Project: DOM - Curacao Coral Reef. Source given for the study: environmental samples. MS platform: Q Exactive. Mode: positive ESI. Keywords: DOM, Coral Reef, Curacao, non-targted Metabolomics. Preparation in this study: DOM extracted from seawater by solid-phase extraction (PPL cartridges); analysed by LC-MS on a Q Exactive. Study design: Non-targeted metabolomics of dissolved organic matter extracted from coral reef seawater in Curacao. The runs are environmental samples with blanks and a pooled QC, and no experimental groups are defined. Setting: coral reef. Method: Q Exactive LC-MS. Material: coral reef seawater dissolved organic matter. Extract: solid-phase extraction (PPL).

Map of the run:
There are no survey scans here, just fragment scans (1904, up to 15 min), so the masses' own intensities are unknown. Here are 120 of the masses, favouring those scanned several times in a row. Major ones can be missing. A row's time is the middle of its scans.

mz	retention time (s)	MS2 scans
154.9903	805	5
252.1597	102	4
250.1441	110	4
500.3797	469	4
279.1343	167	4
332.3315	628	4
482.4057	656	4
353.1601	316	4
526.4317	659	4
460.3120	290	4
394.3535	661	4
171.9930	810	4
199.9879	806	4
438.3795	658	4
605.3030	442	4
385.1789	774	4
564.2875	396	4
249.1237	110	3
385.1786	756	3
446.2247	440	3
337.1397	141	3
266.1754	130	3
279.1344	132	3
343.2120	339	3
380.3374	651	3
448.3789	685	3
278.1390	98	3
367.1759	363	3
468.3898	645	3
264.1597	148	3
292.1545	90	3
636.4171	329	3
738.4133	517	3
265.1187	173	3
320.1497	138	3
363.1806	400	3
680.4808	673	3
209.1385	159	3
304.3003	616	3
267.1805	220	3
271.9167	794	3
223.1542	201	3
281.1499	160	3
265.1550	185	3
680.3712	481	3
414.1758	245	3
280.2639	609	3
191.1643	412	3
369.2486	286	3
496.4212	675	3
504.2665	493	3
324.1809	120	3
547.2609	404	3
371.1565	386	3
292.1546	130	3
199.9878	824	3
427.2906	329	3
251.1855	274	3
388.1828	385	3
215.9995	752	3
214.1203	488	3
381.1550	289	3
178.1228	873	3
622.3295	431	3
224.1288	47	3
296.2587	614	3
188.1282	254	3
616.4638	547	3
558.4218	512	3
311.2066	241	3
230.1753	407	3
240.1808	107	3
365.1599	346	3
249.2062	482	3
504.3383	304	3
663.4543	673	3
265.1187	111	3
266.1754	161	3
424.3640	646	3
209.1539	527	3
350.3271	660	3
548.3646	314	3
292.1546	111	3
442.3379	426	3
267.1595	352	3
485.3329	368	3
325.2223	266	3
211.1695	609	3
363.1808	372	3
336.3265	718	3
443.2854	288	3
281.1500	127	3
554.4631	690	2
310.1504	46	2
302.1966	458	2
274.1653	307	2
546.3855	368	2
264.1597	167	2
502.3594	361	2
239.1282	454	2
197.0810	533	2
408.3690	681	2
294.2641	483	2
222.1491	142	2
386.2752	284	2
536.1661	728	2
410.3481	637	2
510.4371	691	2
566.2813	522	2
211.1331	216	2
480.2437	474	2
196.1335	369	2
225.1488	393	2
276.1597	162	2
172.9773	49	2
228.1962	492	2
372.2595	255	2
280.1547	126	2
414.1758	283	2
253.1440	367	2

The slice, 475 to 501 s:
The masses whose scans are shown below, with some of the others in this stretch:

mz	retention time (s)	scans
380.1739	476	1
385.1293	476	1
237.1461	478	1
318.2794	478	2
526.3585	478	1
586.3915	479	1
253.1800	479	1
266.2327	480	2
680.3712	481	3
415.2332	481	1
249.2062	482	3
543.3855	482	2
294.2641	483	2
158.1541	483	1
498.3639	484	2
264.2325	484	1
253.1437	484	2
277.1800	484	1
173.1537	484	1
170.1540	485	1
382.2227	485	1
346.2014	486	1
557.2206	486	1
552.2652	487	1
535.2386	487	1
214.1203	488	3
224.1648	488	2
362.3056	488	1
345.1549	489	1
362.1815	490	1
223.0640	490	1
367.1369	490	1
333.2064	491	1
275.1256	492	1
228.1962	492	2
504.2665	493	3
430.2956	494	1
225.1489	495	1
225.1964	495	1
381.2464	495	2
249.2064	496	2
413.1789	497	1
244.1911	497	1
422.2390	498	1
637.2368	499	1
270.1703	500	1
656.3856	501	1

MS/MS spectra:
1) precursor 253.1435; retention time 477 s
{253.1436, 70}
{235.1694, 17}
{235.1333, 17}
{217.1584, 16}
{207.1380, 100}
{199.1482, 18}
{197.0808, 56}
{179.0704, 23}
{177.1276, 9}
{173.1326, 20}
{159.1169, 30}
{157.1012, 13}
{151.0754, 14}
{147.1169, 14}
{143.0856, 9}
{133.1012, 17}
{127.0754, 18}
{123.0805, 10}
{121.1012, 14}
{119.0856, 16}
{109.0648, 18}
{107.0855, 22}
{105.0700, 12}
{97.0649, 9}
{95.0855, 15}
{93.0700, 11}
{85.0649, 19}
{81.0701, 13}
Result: Ion C14H21O4+, likely [M+H]+ of C14H20O4; structure open.
Peaks: 81.0701 = C6H9+; 85.0649 = C5H9O+; 93.0700 = C7H9+; 95.0855 = C7H11+; 97.0649 = C6H9O+; 105.0700 = C8H9+; 107.0855 = C8H11+; 109.0648 = C7H9O+; 119.0856 = C9H11+; 121.1012 = C9H13+; 123.0805 = C8H11O+; 127.0754 = C7H11O2+; 133.1012 = C10H13+; 143.0856 = C11H11+; 147.1169 = C11H15+; 151.0754 = C9H11O2+; 157.1012 = C12H13+; 159.1169 = C12H15+ (loss of C2H6O4); 173.1326 = C13H17+ (loss of CH4O4); 177.1276 = C12H17O+ (loss of C2H4O3); 179.0704 = C10H11O3+ (loss of C4H10O); 197.0808 = C10H13O4+ (loss of C4H8); 207.1380 = C13H19O2+ (loss of CH2O2); 235.1333 = C14H19O3+ (loss of H2O); 253.1436 = precursor

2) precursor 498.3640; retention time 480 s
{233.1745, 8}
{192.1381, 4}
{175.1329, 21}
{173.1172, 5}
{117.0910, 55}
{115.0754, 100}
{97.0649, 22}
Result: Ion C24H52NO9+, likely [M+NH4]+ of C24H48O9; structure open.
Peaks: 97.0649 = C6H9O+; 115.0754 = C6H11O2+; 117.0910 = C6H13O2+; 173.1172 = C9H17O3+; 175.1329 = C9H19O3+; 192.1381 = C12H18NO+; 233.1745 = C12H25O4+

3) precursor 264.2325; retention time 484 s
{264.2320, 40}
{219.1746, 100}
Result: The ion is C17H30NO+. Class: Benzene and substituted derivatives.
Peaks: 219.1746 = C15H23O+ (loss of C2H7N); 264.2320 = precursor

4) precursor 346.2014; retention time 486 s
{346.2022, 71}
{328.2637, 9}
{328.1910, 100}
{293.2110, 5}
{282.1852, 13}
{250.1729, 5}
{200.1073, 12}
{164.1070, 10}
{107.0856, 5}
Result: The ion is C20H28NO4+.
Peaks: 107.0856 = C8H11+; 164.1070 = C10H14NO+; 200.1073 = C13H14NO+; 282.1852 = C19H24NO+ (loss of CH2O2 + H2O); 328.1910 = C20H26NO3+ (loss of H2O); 346.2022 = precursor

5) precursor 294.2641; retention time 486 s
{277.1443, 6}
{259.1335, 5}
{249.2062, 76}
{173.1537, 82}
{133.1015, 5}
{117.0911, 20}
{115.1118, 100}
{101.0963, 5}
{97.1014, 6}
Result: Ion C15H36NO4+, likely [M+NH4]+ of C15H32O4; structure open.
Peaks: 97.1014 = C7H13+; 101.0963 = C6H13O+; 115.1118 = C7H15O+; 117.0911 = C6H13O2+; 133.1015 = C10H13+; 249.2062 = C13H29O4+ (loss of C2H7N)
Candidates for C15H32O4 [M+NH4]+, with the chance of each: 1-[2-[2-(2-ethoxypropoxy)propoxy]propoxy]butane, CCCCOCC(C)OCC(C)OCC(C)OCC 11%; other 89%

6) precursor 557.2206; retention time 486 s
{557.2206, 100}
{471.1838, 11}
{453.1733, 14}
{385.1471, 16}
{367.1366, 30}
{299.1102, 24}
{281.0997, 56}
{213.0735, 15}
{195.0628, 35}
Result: Likely CC(O)CC(=O)OC(C)CC(=O)OC(C)CC(=O)OC(C)CC(=O)OC(C)CC(=O)OC(C)CC(=O)O (C24H38O13, [M+Na]+). Class: Carboxylic acids and derivatives.
Peaks: 195.0628 = C8H12NaO4+; 213.0735 = C8H14NaO5+; 281.0997 = C12H18NaO6+; 299.1102 = C12H20NaO7+; 367.1366 = C16H24NaO8+; 385.1471 = C16H26NaO9+; 453.1733 = C20H30NaO10+; 471.1838 = C20H32NaO11+ (loss of C4H6O2); 557.2206 = precursor
Candidates for C24H38O13 [M+Na]+, with the chance of each: CC(O)CC(=O)OC(C)CC(=O)OC(C)CC(=O)OC(C)CC(=O)OC(C)CC(=O)OC(C)CC(=O)O 79%; other 21%

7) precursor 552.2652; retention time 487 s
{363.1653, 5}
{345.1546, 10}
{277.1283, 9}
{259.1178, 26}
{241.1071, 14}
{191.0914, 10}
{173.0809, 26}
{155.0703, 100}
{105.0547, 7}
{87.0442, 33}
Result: Appears at about the same time as scan 6, and together they fit one molecule, C24H38O13, as [M+Na]+ there and [M+NH4]+ here. Likely CC(O)CC(=O)OC(C)CC(=O)OC(C)CC(=O)OC(C)CC(=O)OC(C)CC(=O)OC(C)CC(=O)O (C24H38O13, [M+NH4]+).
Peaks: 87.0442 = C4H7O2+; 105.0547 = C4H9O3+; 155.0703 = C8H11O3+; 173.0809 = C8H13O4+; 191.0914 = C8H15O5+; 241.1071 = C12H17O5+; 259.1178 = C12H19O6+; 277.1283 = C12H21O7+; 345.1546 = C16H25O8+; 363.1653 = C16H27O9+
Candidates for C24H38O13 [M+NH4]+, with the chance of each: CC(O)CC(=O)OC(C)CC(=O)OC(C)CC(=O)OC(C)CC(=O)OC(C)CC(=O)OC(C)CC(=O)O 76%; other 24%

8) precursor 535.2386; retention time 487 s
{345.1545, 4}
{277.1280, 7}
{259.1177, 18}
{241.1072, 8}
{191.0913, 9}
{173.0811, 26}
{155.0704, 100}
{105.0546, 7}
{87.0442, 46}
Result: Comes out with scan 6, and the two masses fit one molecule, C24H38O13, as [M+Na]+ there and [M+H]+ here. Likely CC(O)CC(=O)OC(C)CC(=O)OC(C)CC(=O)OC(C)CC(=O)OC(C)CC(=O)OC(C)CC(=O)O (C24H38O13, [M+H]+). Class: Carboxylic acids and derivatives.
Peaks: 87.0442 = C4H7O2+; 105.0546 = C4H9O3+; 155.0704 = C8H11O3+; 173.0811 = C8H13O4+; 191.0913 = C8H15O5+; 241.1072 = C12H17O5+; 259.1177 = C12H19O6+; 277.1280 = C12H21O7+; 345.1545 = C16H25O8+
Candidates for C24H38O13 [M+H]+, with the chance of each: CC(O)CC(=O)OC(C)CC(=O)OC(C)CC(=O)OC(C)CC(=O)OC(C)CC(=O)OC(C)CC(=O)O 72%; other 28%

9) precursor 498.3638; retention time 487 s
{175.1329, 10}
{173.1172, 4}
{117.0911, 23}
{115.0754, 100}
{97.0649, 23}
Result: Ion C24H52NO9+, likely [M+NH4]+ of C24H48O9; structure open.
Peaks: 97.0649 = C6H9O+; 115.0754 = C6H11O2+; 117.0911 = C6H13O2+; 173.1172 = C9H17O3+; 175.1329 = C9H19O3+

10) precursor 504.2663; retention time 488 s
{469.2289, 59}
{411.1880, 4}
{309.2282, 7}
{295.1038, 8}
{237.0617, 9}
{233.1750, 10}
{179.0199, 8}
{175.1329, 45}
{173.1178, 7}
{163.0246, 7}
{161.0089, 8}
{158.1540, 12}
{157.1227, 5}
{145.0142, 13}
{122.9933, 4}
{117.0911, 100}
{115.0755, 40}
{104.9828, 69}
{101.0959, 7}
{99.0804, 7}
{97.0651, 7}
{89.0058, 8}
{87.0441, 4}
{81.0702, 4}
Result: Tentative composition C21H46NO8S2+.
Peaks: 81.0702 = C6H9+; 87.0441 = C4H7O2+; 89.0058 = C3H5OS+; 97.0651 = C6H9O+; 99.0804 = C6H11O+; 101.0959 = C6H13O+; 115.0755 = C6H11O2+; 117.0911 = C6H13O2+; 145.0142 = C6H9S2+; 157.1227 = C9H17O2+; 158.1540 = C9H20NO+; 173.1178 = C9H17O3+; 175.1329 = C9H19O3+; 179.0199 = C6H11O2S2+; 233.1750 = C12H25O4+; 237.0617 = C9H17O3S2+; 309.2282 = C15H33O6+; 411.1880 = C18H35O6S2+; 469.2289 = C21H41O7S2+ (loss of H2O + NH3)

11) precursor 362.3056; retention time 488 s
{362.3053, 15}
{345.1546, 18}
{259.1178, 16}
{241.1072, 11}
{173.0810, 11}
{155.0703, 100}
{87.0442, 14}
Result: Low-mass fragments fit 155.0703 C8H11O3+, 87.0442 C4H7O2+. No confident formula. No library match.

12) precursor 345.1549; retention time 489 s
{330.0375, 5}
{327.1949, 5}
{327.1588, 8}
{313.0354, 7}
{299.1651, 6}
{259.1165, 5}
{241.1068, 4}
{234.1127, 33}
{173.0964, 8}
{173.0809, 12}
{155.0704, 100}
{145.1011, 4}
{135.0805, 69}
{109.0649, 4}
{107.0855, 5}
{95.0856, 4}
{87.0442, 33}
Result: Tentative composition C16H25O8+.
Peaks: 87.0442 = C4H7O2+; 95.0856 = C7H11+; 107.0855 = C8H11+; 109.0649 = C7H9O+; 135.0805 = C9H11O+; 145.1011 = C11H13+; 155.0704 = C8H11O3+; 173.0809 = C8H13O4+; 173.0964 = C12H13O+; 241.1068 = C12H17O5+

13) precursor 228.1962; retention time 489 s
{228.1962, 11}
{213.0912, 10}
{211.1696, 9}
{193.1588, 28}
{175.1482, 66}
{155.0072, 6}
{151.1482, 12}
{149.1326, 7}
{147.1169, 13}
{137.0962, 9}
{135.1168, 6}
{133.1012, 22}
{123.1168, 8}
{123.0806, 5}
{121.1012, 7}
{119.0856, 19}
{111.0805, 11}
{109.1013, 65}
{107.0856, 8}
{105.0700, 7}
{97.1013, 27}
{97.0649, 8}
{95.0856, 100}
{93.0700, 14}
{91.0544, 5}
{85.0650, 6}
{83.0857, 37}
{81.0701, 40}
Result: The ion is C13H26NO2+. Class: Fatty Acyls.
Peaks: 81.0701 = C6H9+; 83.0857 = C6H11+; 85.0650 = C5H9O+; 91.0544 = C7H7+; 93.0700 = C7H9+; 95.0856 = C7H11+; 97.0649 = C6H9O+; 97.1013 = C7H13+; 105.0700 = C8H9+; 107.0856 = C8H11+; 109.1013 = C8H13+; 111.0805 = C7H11O+; 119.0856 = C9H11+; 121.1012 = C9H13+; 123.0806 = C8H11O+; 123.1168 = C9H15+; 133.1012 = C10H13+; 135.1168 = C10H15+; 147.1169 = C11H15+; 149.1326 = C11H17+; 151.1482 = C11H19+ (loss of C2H7NO2); 175.1482 = C13H19+ (loss of 2 H2O + NH3); 193.1588 = C13H21O+ (loss of H2O + NH3); 211.1696 = C13H23O2+ (loss of NH3); 228.1962 = precursor

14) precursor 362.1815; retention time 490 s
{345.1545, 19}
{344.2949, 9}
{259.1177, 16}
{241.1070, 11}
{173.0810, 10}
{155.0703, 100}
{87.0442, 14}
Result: [M+NH4]+ of C16H24O8; best candidate, uncertain: CC1CC(=O)OC(C)CC(=O)OC(C)CC(=O)OC(C)CC(=O)O1.
Peaks: 87.0442 = C4H7O2+; 155.0703 = C8H11O3+; 173.0810 = C8H13O4+; 241.1070 = C12H17O5+; 259.1177 = C12H19O6+; 345.1545 = C16H25O8+ (loss of NH3)
Candidates for C16H24O8 [M+NH4]+, with the chance of each: CC1CC(=O)OC(C)CC(=O)OC(C)CC(=O)OC(C)CC(=O)O1 52%; other 48%

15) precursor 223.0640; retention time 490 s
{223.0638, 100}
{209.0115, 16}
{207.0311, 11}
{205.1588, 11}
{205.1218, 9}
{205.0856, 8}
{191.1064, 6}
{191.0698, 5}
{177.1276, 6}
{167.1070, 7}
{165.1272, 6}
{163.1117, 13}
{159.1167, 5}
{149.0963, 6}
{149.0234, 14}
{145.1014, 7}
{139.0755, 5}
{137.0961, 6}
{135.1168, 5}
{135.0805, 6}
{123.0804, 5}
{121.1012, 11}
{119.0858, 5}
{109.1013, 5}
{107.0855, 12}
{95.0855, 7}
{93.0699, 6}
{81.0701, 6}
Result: Low-mass fragments fit 135.0805 C9H11O+, 119.0858 C9H11+, 107.0855 C8H11+, 95.0855 C7H11+, 93.0699 C7H9+, 81.0701 C6H9+. No confident formula. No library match.

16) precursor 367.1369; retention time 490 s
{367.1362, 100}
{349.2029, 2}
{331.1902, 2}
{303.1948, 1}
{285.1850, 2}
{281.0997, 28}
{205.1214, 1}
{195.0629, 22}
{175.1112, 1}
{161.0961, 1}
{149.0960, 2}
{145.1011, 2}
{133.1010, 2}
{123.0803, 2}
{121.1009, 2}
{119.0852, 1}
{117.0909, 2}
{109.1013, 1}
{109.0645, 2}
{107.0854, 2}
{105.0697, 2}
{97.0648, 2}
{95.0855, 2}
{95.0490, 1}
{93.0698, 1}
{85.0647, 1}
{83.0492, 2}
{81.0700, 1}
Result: Appears at about the same time as scan 14, and together they fit one molecule, C16H24O8, as [M+NH4]+ there and [M+Na]+ here. That would make the ion C16H24NaO8+.
Peaks: 81.0700 = C6H9+; 83.0492 = C5H7O+; 85.0647 = C5H9O+; 93.0698 = C7H9+; 95.0490 = C6H7O+; 95.0855 = C7H11+; 97.0648 = C6H9O+; 105.0697 = C8H9+; 107.0854 = C8H11+; 109.0645 = C7H9O+; 109.1013 = C8H13+; 117.0909 = C6H13O2+; 119.0852 = C9H11+; 121.1009 = C9H13+; 123.0803 = C8H11O+; 133.1010 = C10H13+; 145.1011 = C11H13+; 149.0960 = C10H13O+; 161.0961 = C11H13O+; 175.1112 = C12H15O+; 195.0629 = C8H12NaO4+; 205.1214 = C13H17O2+; 281.0997 = C12H18NaO6+ (loss of C4H6O2); 367.1362 = precursor

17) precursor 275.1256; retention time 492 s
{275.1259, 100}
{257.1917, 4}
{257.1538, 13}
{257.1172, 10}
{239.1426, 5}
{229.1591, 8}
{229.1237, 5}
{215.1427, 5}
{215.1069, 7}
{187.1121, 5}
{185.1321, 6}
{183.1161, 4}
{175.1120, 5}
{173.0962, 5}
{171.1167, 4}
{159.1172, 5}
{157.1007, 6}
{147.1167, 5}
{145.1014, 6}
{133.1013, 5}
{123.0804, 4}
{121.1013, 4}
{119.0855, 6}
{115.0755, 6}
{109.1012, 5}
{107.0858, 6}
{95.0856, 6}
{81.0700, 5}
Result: Ion C14H20NaO4+, likely [M+Na]+ of C14H20O4; structure open.
Peaks: 81.0700 = C6H9+; 95.0856 = C7H11+; 107.0858 = C8H11+; 109.1012 = C8H13+; 115.0755 = C6H11O2+; 119.0855 = C9H11+; 121.1013 = C9H13+; 123.0804 = C8H11O+; 133.1013 = C10H13+; 145.1014 = C11H13+; 147.1167 = C11H15+; 157.1007 = C12H13+; 159.1172 = C12H15+; 171.1167 = C13H15+; 173.0962 = C12H13O+; 175.1120 = C12H15O+; 183.1161 = C14H15+; 187.1121 = C13H15O+; 215.1069 = C14H15O2+; 275.1259 = precursor

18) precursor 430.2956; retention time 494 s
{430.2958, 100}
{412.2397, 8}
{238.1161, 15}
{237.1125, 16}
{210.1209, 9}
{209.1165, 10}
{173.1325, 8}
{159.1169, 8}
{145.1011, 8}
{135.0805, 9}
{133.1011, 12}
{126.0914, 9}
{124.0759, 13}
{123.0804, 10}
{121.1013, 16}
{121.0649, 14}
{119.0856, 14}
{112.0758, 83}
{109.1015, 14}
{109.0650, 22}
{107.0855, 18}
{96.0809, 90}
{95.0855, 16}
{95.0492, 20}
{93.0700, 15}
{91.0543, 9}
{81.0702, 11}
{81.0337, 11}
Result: The ion is C26H40NO4+.
Peaks: 81.0337 = C5H5O+; 81.0702 = C6H9+; 91.0543 = C7H7+; 93.0700 = C7H9+; 95.0492 = C6H7O+; 95.0855 = C7H11+; 96.0809 = C6H10N+; 107.0855 = C8H11+; 109.0650 = C7H9O+; 109.1015 = C8H13+; 112.0758 = C6H10NO+; 119.0856 = C9H11+; 121.0649 = C8H9O+; 121.1013 = C9H13+; 123.0804 = C8H11O+; 124.0759 = C7H10NO+; 126.0914 = C7H12NO+; 133.1011 = C10H13+; 135.0805 = C9H11O+; 145.1011 = C11H13+; 159.1169 = C12H15+; 173.1325 = C13H17+; 209.1165 = C12H17O3+; 237.1125 = C13H17O4+; 430.2958 = precursor

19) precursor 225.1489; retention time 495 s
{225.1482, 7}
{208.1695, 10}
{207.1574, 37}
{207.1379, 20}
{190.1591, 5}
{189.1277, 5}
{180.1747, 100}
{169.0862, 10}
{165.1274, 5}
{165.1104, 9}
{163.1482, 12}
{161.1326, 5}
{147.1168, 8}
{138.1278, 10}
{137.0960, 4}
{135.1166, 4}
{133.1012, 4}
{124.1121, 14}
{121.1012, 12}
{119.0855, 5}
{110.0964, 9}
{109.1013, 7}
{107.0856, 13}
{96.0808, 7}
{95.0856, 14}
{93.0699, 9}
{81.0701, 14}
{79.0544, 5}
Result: Ion C13H21O3+, likely [M+H]+ of C13H20O3; structure open. Some main peaks are unassigned, so the spectrum may be mixed.

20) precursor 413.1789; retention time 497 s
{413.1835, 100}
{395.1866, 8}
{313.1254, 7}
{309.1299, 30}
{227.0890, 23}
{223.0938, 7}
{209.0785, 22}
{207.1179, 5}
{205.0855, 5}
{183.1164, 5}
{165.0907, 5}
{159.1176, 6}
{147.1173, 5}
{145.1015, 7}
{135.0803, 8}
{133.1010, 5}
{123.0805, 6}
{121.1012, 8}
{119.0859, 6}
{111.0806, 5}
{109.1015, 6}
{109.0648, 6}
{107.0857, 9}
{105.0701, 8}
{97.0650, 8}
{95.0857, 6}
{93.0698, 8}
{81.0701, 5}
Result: Low-mass fragments fit 147.1173 C11H15+, 145.1015 C11H13+, 135.0803 C9H11O+, 133.1010 C10H13+, 123.0805 C8H11O+, 121.1012 C9H13+, 119.0859 C9H11+, 111.0806 C7H11O+, 109.1015 C8H13+, 109.0648 C7H9O+, 107.0857 C8H11+, 105.0701 C8H9+, 97.0650 C6H9O+, 95.0857 C7H11+, 93.0698 C7H9+, 81.0701 C6H9+. No confident formula. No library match.

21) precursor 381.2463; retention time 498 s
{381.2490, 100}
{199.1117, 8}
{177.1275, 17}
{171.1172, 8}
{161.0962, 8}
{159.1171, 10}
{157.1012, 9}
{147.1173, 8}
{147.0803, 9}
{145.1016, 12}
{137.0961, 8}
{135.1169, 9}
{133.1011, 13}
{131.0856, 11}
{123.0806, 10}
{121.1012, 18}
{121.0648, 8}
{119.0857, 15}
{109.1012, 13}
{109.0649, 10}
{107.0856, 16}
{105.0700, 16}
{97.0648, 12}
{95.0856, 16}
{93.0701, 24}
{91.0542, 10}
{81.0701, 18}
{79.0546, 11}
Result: Ranked ion formulas (unconfirmed): C22H37O3S+, score 0.58. Assuming C22H37O3S+: assigned ions: 199.1117 C14H15O+, 177.1275 C12H17O+, 171.1172 C13H15+, 161.0962 C11H13O+, 159.1171 C12H15+, 157.1012 C12H13+, 147.1173 C11H15+, 147.0803 C10H11O+, 145.1016 C11H13+, 137.0961 C9H13O+, 135.1169 C10H15+, 133.1011 C10H13+, 131.0856 C10H11+, 123.0806 C8H11O+, 121.1012 C9H13+, 121.0648 C8H9O+, 119.0857 C9H11+, 109.1012 C8H13+, 109.0649 C7H9O+, 107.0856 C8H11+, 105.0700 C8H9+, 97.0648 C6H9O+, 95.0856 C7H11+, 93.0701 C7H9+, 91.0542 C7H7+, 81.0701 C6H9+, 79.0546 C6H7+. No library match.

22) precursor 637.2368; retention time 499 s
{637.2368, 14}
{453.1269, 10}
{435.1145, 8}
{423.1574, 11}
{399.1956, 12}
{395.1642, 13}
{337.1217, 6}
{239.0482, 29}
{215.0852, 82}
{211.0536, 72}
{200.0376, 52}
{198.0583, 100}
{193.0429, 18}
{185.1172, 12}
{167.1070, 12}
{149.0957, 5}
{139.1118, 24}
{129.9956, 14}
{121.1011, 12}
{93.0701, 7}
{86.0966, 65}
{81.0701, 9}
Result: Low-mass fragments fit 167.1070 C10H15O2+, 149.0957 C10H13O+, 139.1118 C9H15O+, 121.1011 C9H13+, 93.0701 C7H9+, 86.0966 C5H12N+, 81.0701 C6H9+. Often a marker: 86.0966 (leucine or isoleucine immonium); isomers are possible. No confident formula. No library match.

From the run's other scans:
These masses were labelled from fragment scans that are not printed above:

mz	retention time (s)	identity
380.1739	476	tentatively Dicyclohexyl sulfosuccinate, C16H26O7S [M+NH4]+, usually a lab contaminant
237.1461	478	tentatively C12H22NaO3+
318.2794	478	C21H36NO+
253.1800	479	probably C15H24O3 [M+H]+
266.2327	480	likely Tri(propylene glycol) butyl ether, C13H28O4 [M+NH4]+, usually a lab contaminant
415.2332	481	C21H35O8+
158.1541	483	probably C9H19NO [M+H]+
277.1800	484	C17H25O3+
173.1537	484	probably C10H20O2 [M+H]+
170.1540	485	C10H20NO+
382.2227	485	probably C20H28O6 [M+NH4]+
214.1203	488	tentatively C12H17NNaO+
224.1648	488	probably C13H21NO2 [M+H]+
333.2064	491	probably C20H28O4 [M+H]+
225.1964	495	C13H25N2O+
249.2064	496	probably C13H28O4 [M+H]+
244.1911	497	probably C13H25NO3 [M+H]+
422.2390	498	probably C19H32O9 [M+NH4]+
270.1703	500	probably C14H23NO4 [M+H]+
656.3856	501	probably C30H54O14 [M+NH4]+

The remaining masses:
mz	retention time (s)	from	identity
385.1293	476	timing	probably [M+Na]+ of the molecule that gives 380.1739 (tentatively Dicyclohexyl sulfosuccinate), usually a lab contaminant
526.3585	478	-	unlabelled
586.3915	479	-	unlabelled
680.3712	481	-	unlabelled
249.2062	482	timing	probably [M+H]+ of the molecule that gives 266.2327 (likely Tri(propylene glycol) butyl ether), usually a lab contaminant
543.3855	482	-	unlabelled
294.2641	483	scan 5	probably C15H32O4 [M+NH4]+
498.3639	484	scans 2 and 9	probably C24H48O9 [M+NH4]+
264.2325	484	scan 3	C17H30NO+
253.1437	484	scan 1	probably C14H20O4 [M+H]+
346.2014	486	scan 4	C20H28NO4+
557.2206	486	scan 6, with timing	probably [M+Na]+ of the molecule that gives 535.2386 (C24H38O13), usually a lab contaminant
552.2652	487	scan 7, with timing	probably [M+NH4]+ of the molecule that gives 535.2386 (C24H38O13), usually a lab contaminant
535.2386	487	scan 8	likely CC(O)CC(=O)OC(C)CC(=O)OC(C)CC(=O)OC(C)CC(=O)OC(C)CC(=O)OC(C)CC(=O)O, C24H38O13 [M+H]+, usually a lab contaminant
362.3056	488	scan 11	unlabelled
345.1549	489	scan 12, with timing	probably [M+H]+ of the molecule that gives 362.1815 (tentatively CC1CC(=O)OC(C)CC(=O)OC(C)CC(=O)OC(C)CC(=O)O1)
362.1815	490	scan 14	tentatively CC1CC(=O)OC(C)CC(=O)OC(C)CC(=O)OC(C)CC(=O)O1, C16H24O8 [M+NH4]+
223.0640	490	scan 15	unlabelled
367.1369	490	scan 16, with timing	probably [M+Na]+ of the molecule that gives 362.1815 (tentatively CC1CC(=O)OC(C)CC(=O)OC(C)CC(=O)OC(C)CC(=O)O1)
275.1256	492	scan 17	probably C14H20O4 [M+Na]+
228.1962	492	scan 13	C13H26NO2+
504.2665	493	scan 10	tentatively C21H46NO8S2+
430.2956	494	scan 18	C26H40NO4+
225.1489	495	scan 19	probably C13H20O3 [M+H]+ (the spectrum may be mixed)
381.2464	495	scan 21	unlabelled
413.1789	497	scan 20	unlabelled
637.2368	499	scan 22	unlabelled

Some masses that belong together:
- At 476 s, 2 masses probably come from one molecule, tentatively Dicyclohexyl sulfosuccinate (C16H26O7S), usually a lab contaminant: 380.1739 [M+NH4]+ and 385.1293 [M+Na]+.
- At 480 s, 2 masses probably come from one molecule, likely Tri(propylene glycol) butyl ether (C13H28O4), usually a lab contaminant: 266.2327 [M+NH4]+ and 249.2062 [M+H]+.
- At 487 s, 3 masses probably come from one molecule, likely CC(O)CC(=O)OC(C)CC(=O)OC(C)CC(=O)OC(C)CC(=O)OC(C)CC(=O)OC(C)CC(=O)O (C24H38O13), usually a lab contaminant: 535.2386 [M+H]+, 557.2206 [M+Na]+ and 552.2652 [M+NH4]+.
- At 490 s, 3 masses probably come from one molecule, tentatively CC1CC(=O)OC(C)CC(=O)OC(C)CC(=O)OC(C)CC(=O)O1 (C16H24O8): 362.1815 [M+NH4]+, 345.1549 [M+H]+ and 367.1369 [M+Na]+.